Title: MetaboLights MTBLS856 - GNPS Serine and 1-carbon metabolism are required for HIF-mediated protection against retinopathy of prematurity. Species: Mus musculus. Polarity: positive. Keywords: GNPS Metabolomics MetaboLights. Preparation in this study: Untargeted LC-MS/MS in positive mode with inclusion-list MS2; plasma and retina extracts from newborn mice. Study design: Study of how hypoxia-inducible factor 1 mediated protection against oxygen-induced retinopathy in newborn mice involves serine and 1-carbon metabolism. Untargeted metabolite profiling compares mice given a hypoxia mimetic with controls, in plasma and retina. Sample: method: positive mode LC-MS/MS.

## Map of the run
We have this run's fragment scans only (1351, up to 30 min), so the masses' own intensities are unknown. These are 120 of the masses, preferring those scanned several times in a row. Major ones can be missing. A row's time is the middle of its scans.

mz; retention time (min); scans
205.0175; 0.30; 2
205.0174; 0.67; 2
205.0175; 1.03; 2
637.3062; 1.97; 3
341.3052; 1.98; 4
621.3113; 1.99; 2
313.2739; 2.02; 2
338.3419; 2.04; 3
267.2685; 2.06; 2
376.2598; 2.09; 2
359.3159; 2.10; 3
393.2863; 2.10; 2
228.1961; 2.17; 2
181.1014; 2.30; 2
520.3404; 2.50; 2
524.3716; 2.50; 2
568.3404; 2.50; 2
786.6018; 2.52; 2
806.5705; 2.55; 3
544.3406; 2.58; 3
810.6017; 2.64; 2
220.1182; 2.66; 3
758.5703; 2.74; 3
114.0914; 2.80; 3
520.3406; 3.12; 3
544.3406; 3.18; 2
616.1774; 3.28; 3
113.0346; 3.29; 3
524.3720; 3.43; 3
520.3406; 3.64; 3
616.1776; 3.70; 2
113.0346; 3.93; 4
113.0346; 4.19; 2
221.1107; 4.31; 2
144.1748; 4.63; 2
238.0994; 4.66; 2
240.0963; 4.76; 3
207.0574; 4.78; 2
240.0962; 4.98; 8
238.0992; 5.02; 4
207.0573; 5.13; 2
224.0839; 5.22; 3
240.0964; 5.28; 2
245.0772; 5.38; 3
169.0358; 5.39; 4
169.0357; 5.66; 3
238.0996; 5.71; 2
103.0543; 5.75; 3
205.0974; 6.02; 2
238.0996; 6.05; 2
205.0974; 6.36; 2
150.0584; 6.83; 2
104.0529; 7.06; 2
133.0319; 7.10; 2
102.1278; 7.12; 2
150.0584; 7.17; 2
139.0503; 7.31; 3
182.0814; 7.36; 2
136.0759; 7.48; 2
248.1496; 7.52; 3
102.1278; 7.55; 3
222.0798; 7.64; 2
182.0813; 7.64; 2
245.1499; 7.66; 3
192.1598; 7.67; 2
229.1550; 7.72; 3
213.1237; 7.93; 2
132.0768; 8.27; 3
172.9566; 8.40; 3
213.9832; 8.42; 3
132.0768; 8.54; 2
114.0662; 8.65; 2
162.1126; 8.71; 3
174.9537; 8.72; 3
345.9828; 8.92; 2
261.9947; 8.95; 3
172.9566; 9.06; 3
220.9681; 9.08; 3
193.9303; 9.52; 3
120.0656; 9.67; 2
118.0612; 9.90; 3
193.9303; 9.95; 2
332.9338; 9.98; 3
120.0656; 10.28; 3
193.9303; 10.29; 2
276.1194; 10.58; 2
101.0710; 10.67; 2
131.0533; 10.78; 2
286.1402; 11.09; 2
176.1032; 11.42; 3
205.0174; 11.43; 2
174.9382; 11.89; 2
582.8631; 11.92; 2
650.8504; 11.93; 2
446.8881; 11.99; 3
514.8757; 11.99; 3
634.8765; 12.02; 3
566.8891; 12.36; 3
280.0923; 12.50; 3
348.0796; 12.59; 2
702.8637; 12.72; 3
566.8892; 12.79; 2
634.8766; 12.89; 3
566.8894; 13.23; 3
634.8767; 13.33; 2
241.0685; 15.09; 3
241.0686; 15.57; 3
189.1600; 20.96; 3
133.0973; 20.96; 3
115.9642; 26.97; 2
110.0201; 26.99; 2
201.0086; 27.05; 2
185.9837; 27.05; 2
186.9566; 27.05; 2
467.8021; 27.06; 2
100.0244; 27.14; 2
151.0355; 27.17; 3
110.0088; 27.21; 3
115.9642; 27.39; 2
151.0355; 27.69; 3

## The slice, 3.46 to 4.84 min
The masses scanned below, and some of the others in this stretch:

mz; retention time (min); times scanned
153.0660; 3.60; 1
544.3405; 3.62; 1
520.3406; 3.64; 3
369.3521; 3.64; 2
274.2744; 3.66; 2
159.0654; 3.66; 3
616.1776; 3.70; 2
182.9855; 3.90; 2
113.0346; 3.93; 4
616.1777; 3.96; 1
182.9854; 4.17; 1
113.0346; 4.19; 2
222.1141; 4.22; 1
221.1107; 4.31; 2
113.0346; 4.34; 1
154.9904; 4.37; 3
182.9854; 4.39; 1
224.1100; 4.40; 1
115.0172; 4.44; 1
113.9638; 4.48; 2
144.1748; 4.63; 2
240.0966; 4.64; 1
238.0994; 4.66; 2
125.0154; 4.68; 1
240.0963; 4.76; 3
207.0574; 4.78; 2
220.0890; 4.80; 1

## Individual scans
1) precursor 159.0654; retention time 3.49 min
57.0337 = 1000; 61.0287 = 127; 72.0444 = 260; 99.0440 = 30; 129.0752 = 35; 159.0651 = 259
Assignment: C7H11O4+; most likely C7H10O4 as [M+H]+. No structure assigned.
Structure candidates for C7H10O4 [M+H]+, most likely first:
- [(E)-3-acetyloxyprop-2-enyl] acetate, CC(=O)OC=CCOC(C)=O 0.11
- oxiran-2-ylmethyl 2-methoxyprop-2-enoate, C=C(OC)C(=O)OCC1CO1 0.03
- not listed 0.86

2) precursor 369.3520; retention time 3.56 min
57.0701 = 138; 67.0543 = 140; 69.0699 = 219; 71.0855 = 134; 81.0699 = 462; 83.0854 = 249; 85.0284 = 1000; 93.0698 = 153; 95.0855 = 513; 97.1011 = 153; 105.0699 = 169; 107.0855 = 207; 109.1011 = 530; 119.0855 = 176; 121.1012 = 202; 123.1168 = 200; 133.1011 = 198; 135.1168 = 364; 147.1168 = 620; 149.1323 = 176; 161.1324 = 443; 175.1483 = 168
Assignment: Composition C27H45+; not identified further. Likely class: Steroids and steroid derivatives.
Structure candidates, most likely first:
- Cholestan-3-One, CC(C)CCCC(C)C1CCC2C3CCC4CC(=O)CCC4(C)C3CCC12C as [M+H-H2O]+ 0.18
- 5-beta-cholestan-3-beta,6-beta-diol, CC(C)CCCC(C)C1CCC2C3CC(O)C4CC(O)CCC4(C)C3CCC12C as [M+H-2H2O]+ 0.07
- 5beta-cholestane-3alpha,7alpha-diol, CC(C)CCCC(C)C1CCC2C3C(O)CC4CC(O)CCC4(C)C3CCC12C as [M+H-2H2O]+ 0.06
- 5alpha-Hydroxycholesterol, CC(C)CCCC(C)C1CCC2C3CCC4(O)CC(O)CCC4(C)C3CCC12C as [M+H-2H2O]+ 0.06
- CC(C)CCCC(C)C1CCC2C3CCC4CC(O)CC(O)C4(C)C3CCC12C as [M+H-2H2O]+ 0.05
- not listed 0.58

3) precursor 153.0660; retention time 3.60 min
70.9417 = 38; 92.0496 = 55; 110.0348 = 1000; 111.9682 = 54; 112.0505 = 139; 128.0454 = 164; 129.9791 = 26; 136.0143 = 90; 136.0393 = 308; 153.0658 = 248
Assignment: Losses from the precursor: NH3 to 136.0393. Likely N1-Methyl-4-pyridone-3-carboxamide, Cn1ccc(=O)c(C(N)=O)c1 (C7H8N2O2, [M+H]+).

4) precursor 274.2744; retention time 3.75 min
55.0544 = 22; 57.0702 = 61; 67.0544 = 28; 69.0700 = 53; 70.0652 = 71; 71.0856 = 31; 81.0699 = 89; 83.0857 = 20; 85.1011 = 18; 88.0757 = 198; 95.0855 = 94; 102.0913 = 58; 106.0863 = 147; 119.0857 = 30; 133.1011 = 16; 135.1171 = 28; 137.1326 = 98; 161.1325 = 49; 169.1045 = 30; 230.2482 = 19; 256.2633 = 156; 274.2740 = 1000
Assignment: Composition C16H36NO2+; not identified further.

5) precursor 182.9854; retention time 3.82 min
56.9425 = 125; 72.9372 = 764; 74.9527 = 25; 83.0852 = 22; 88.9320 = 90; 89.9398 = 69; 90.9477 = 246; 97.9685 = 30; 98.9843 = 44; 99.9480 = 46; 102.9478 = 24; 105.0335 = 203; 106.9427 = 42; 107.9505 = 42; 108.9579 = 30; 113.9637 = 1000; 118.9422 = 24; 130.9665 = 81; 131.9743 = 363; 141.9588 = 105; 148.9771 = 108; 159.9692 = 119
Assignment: Reads as inorganic or metal-containing ion.

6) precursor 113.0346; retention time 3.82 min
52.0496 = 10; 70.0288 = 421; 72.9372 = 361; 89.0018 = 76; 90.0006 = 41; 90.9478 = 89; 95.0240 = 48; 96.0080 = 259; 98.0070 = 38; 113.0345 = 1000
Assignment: Losses from the precursor: NH3 to 96.0080, H2O to 95.0240, HNCO to 70.0288. Likely Uracil, O=c1cc[nH]c(=O)[nH]1 (C4H4N2O2, [M+H]+).
Structure candidates for C4H4N2O2 [M+H]+, most likely first:
- Uracil, O=c1cc[nH]c(=O)[nH]1 0.76
- not listed 0.24

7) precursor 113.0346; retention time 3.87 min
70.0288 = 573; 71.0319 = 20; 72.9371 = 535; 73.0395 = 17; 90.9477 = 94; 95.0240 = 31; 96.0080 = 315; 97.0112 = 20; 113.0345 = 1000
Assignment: Losses from the precursor: NH3 to 96.0080, HNCO to 70.0288. Likely Uracil, O=c1cc[nH]c(=O)[nH]1 (C4H4N2O2, [M+H]+).
Structure candidates for C4H4N2O2 [M+H]+, most likely first:
- Uracil, O=c1cc[nH]c(=O)[nH]1 0.77
- not listed 0.23

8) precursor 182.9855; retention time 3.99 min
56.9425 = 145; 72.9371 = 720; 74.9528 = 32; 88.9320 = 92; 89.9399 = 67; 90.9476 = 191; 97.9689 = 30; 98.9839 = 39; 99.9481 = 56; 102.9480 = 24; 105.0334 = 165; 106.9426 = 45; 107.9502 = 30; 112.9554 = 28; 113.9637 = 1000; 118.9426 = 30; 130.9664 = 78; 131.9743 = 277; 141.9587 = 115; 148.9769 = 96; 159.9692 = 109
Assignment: Reads as inorganic or metal-containing ion.

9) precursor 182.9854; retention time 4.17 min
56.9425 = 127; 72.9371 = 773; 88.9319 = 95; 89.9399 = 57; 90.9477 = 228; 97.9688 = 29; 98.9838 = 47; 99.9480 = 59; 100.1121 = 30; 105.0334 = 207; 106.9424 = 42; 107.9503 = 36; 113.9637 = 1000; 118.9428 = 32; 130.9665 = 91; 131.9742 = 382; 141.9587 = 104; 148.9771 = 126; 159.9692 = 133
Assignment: Reads as inorganic or metal-containing ion.

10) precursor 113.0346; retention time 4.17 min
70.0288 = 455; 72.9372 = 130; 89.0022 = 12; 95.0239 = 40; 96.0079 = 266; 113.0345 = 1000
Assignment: Losses from the precursor: NH3 to 96.0079, HNCO to 70.0288. Likely Uracil, O=c1cc[nH]c(=O)[nH]1 (C4H4N2O2, [M+H]+). Likely class: Diazines.
Structure candidates for C4H4N2O2 [M+H]+, most likely first:
- Uracil, O=c1cc[nH]c(=O)[nH]1 0.79
- not listed 0.21

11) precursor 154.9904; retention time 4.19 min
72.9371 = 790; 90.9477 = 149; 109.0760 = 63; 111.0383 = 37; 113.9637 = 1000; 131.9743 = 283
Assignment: Reads as inorganic or metal-containing ion.

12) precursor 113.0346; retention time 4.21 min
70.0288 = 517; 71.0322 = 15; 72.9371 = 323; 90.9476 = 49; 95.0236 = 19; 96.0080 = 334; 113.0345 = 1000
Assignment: Losses from the precursor: NH3 to 96.0080, HNCO to 70.0288. Likely Uracil, O=c1cc[nH]c(=O)[nH]1 (C4H4N2O2, [M+H]+).
Structure candidates for C4H4N2O2 [M+H]+, most likely first:
- Uracil, O=c1cc[nH]c(=O)[nH]1 0.77
- not listed 0.23

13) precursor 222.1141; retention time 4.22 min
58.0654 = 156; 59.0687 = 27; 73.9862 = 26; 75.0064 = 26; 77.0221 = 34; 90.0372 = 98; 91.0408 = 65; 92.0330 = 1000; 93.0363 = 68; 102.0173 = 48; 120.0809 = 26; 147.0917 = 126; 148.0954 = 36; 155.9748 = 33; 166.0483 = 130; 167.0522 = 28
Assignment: Composition C12H17N2S+; not identified further. What was isolated is the M+1 isotope of that ion.

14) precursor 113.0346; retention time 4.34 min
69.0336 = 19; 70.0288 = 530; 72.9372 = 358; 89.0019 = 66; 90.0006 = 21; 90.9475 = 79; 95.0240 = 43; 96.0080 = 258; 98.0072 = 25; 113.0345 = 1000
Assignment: Losses from the precursor: NH3 to 96.0080, HNCO to 70.0288. Likely Uracil, O=c1cc[nH]c(=O)[nH]1 (C4H4N2O2, [M+H]+).
Structure candidates for C4H4N2O2 [M+H]+, most likely first:
- Uracil, O=c1cc[nH]c(=O)[nH]1 0.76
- not listed 0.24

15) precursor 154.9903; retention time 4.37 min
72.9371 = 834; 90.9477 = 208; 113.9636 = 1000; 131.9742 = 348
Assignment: Reads as inorganic or metal-containing ion.

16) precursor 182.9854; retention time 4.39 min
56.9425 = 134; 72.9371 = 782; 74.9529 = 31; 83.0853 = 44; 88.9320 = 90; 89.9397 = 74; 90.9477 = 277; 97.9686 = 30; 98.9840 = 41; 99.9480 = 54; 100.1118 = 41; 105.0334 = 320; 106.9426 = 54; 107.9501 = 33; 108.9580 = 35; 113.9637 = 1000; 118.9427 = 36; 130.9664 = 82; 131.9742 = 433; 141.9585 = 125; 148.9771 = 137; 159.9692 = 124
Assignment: Reads as inorganic or metal-containing ion.

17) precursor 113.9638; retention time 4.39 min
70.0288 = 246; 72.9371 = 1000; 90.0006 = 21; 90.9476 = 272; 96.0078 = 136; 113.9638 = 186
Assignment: Likely iron adduct ion: FeC2H4NO+. This scan alone may not settle the call.

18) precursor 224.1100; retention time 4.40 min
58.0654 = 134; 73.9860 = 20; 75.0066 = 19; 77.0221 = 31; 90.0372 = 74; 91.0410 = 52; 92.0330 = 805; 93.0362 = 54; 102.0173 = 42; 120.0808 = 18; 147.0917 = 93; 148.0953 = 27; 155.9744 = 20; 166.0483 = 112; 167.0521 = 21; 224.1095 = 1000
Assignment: By mass alone: 147.0917 C9H11N2+, 58.0654 C3H8N+. No confident formula. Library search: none.

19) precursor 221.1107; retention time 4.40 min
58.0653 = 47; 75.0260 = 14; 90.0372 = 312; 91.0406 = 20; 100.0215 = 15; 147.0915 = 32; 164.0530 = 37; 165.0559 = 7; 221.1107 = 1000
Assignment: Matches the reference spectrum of Xylazine. Formula C12H16N2S, ion [M+H]+, structure Cc1cccc(C)c1NC1=NCCCS1. Stereochemistry is not determined. (Benzene and substituted derivatives)

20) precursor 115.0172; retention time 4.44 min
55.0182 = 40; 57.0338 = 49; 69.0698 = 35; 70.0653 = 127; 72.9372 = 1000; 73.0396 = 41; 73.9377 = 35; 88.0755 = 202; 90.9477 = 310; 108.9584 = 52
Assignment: No confident formula. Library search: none.

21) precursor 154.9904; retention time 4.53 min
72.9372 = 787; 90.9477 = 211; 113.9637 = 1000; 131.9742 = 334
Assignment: Reads as inorganic or metal-containing ion.

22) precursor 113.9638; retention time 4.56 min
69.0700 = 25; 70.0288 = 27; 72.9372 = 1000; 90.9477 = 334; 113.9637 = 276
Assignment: Likely iron adduct ion: FeC2H4NO+.

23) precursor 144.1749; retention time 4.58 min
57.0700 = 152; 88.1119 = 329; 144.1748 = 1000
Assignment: Losses from the precursor: C4H8 to 88.1119. C9H22N+; most likely C9H21N as [M+H]+. No structure assigned. Likely class: Organonitrogen compounds.

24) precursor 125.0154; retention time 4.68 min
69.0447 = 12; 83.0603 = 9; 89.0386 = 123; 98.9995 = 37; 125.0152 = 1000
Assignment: Composition C7H6Cl+; not identified further.

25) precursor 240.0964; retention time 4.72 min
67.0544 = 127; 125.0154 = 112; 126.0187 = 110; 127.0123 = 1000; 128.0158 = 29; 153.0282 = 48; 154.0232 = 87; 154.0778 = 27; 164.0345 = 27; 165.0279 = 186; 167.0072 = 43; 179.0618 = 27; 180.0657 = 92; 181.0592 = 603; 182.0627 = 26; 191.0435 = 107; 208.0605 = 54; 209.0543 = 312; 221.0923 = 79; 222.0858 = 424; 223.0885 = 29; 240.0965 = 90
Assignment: Losses from the precursor: H2O to 222.0858, CH5N to 209.0543. Composition C13H17ClNO+; not identified further. What was isolated is the M+2 isotope of that ion.

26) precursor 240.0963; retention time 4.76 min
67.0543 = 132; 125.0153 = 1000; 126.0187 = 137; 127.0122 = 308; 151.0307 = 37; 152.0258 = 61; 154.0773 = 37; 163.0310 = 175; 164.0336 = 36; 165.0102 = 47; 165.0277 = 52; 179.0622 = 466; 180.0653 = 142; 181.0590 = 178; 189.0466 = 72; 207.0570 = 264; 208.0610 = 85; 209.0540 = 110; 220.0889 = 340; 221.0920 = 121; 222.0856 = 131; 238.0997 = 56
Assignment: Losses from the precursor: H2O to 222.0856, CH5N to 209.0540. Likely Ketamine, CNC1(c2ccccc2Cl)CCCCC1=O (C13H16ClNO, [M+H]+). Likely class: Benzene and substituted derivatives. What was isolated is the M+2 isotope of that ion.

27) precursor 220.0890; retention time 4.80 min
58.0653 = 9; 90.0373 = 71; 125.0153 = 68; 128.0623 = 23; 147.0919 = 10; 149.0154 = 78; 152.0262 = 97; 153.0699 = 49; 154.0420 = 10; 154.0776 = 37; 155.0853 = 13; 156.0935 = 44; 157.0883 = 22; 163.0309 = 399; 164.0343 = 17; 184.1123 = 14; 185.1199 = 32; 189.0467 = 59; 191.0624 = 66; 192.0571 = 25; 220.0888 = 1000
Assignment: Composition C13H15ClN+; not identified further. Likely class: Benzene and substituted derivatives.

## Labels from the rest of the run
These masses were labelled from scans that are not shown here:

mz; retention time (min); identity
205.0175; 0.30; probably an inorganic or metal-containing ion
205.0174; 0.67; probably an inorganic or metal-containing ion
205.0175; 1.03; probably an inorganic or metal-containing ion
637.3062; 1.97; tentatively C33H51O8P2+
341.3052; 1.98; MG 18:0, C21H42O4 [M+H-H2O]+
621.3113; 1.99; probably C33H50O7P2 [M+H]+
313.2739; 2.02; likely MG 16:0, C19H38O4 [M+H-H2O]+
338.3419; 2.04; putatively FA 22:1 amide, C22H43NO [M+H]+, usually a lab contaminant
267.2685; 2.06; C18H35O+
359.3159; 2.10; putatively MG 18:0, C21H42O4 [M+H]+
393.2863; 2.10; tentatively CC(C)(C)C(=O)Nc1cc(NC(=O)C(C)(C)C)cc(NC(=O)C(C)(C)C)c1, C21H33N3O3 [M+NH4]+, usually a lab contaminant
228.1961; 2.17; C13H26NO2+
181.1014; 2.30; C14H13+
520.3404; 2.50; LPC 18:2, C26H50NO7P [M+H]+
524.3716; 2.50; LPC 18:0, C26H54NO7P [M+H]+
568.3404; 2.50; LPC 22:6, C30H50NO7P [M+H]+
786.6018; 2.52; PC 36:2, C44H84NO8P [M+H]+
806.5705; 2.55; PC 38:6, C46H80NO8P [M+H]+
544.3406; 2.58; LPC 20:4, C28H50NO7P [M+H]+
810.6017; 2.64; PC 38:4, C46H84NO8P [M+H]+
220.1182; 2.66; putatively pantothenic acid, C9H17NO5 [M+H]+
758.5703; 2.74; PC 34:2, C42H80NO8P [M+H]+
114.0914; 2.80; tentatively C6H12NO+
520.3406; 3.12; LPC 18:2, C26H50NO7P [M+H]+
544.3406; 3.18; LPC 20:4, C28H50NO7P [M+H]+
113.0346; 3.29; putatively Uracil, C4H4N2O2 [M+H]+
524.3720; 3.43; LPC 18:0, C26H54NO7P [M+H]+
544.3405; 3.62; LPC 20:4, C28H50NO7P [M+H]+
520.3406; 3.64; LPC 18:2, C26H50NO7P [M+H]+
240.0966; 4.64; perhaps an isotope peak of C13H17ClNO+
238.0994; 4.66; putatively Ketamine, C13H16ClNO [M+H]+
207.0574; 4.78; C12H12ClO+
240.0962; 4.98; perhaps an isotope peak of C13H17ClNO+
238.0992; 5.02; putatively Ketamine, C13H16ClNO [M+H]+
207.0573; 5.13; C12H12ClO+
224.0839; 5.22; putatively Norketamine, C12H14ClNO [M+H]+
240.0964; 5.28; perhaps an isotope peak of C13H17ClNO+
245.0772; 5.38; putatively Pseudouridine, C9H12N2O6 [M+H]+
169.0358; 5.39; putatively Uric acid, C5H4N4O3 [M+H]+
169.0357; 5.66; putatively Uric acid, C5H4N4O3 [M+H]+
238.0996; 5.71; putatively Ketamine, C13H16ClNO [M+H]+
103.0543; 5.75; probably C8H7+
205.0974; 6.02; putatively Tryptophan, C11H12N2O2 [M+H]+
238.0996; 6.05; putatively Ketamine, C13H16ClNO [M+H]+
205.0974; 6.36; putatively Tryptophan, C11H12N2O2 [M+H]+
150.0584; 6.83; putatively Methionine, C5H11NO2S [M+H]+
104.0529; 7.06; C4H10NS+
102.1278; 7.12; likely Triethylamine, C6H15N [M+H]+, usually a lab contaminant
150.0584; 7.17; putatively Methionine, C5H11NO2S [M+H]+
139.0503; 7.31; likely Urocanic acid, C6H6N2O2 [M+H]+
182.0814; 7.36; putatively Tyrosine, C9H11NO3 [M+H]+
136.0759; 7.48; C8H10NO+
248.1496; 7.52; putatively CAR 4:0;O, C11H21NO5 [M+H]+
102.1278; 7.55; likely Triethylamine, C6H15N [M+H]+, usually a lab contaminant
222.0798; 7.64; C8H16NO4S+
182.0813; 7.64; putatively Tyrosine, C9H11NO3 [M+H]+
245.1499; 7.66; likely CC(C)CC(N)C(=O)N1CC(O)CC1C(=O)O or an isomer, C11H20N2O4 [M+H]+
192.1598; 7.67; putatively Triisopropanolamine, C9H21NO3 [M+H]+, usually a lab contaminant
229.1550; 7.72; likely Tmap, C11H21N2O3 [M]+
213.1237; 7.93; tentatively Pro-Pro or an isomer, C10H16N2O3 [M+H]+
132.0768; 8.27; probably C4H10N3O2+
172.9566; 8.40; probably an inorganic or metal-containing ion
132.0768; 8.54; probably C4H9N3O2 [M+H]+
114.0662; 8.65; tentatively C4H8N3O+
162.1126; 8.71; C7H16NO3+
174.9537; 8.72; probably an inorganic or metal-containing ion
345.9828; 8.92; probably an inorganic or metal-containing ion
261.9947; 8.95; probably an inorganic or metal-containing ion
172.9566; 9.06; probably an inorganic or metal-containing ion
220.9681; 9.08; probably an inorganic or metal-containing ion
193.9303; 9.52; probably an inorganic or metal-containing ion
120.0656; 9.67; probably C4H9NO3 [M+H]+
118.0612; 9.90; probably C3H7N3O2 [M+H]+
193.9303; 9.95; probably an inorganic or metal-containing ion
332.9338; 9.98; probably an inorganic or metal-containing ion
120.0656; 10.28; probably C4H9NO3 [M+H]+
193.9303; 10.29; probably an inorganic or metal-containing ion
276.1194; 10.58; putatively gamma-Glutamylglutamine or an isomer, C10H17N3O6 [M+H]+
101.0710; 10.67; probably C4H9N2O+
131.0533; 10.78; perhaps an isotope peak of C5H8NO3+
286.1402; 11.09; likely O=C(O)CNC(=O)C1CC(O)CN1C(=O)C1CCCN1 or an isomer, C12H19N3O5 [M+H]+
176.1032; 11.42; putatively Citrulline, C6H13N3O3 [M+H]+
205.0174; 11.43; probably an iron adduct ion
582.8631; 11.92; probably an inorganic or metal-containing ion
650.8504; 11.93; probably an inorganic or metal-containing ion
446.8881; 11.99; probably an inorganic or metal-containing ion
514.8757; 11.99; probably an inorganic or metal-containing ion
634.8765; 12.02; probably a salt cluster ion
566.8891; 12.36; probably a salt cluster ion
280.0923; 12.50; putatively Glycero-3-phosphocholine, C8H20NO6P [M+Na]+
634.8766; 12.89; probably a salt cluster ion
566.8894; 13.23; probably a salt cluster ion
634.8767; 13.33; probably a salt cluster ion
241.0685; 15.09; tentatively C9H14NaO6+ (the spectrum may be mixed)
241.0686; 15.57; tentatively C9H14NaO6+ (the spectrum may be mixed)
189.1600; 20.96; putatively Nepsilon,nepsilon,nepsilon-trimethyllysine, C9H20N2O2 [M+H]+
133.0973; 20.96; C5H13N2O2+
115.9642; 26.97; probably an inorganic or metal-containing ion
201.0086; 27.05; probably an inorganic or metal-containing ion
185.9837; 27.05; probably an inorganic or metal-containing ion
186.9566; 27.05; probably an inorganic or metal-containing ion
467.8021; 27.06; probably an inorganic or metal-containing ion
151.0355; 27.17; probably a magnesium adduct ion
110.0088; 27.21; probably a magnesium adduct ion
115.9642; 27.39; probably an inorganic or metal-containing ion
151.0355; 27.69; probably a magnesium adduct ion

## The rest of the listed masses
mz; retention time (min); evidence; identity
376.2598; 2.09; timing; probably [M+H]+ of the molecule that gives 393.2863 (C21H33N3O3), usually a lab contaminant
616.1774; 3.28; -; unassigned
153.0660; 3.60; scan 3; likely N1-Methyl-4-pyridone-3-carboxamide, C7H8N2O2 [M+H]+
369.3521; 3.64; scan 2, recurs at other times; C27H45+ (perhaps background, or a peak's tail)
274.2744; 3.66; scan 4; C16H36NO2+
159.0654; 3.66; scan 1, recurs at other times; probably C7H10O4 [M+H]+ (perhaps background, or a peak's tail)
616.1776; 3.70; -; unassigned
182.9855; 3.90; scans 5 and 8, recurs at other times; probably an inorganic or metal-containing ion (perhaps background, or a peak's tail)
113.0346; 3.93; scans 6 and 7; likely Uracil, C4H4N2O2 [M+H]+
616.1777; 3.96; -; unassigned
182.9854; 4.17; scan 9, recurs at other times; probably an inorganic or metal-containing ion (perhaps background, or a peak's tail)
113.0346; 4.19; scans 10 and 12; likely Uracil, C4H4N2O2 [M+H]+
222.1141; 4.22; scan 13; perhaps an isotope peak of C12H17N2S+
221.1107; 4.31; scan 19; putatively Xylazine, C12H16N2S [M+H]+
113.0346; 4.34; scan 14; likely Uracil, C4H4N2O2 [M+H]+
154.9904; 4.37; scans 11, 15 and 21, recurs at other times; probably an inorganic or metal-containing ion (perhaps background, or a peak's tail)
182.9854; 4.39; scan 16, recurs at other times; probably an inorganic or metal-containing ion (perhaps background, or a peak's tail)
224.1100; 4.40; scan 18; unassigned
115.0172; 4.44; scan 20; unassigned
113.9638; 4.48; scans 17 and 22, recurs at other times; probably an iron adduct ion (perhaps background, or a peak's tail)
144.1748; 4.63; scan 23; probably C9H21N [M+H]+
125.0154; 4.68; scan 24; C7H6Cl+
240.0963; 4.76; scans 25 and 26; perhaps an isotope peak of C13H17ClNO+
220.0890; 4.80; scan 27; C13H15ClN+
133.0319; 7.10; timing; probably [M+H-NH3]+ of the molecule that gives 150.0584 (putatively Methionine)
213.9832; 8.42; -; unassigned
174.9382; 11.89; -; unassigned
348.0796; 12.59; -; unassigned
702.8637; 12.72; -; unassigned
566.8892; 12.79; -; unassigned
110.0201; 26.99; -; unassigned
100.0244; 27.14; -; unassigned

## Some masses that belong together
- At 2.10 min, 2 masses probably come from one molecule, tentatively CC(C)(C)C(=O)Nc1cc(NC(=O)C(C)(C)C)cc(NC(=O)C(C)(C)C)c1 (C21H33N3O3), usually a lab contaminant: 393.2863 [M+NH4]+ and 376.2598 [M+H]+.
- At 7.17 min, 2 masses probably come from one molecule, putatively Methionine (C5H11NO2S): 150.0584 [M+H]+ and 133.0319 [M+H-NH3]+.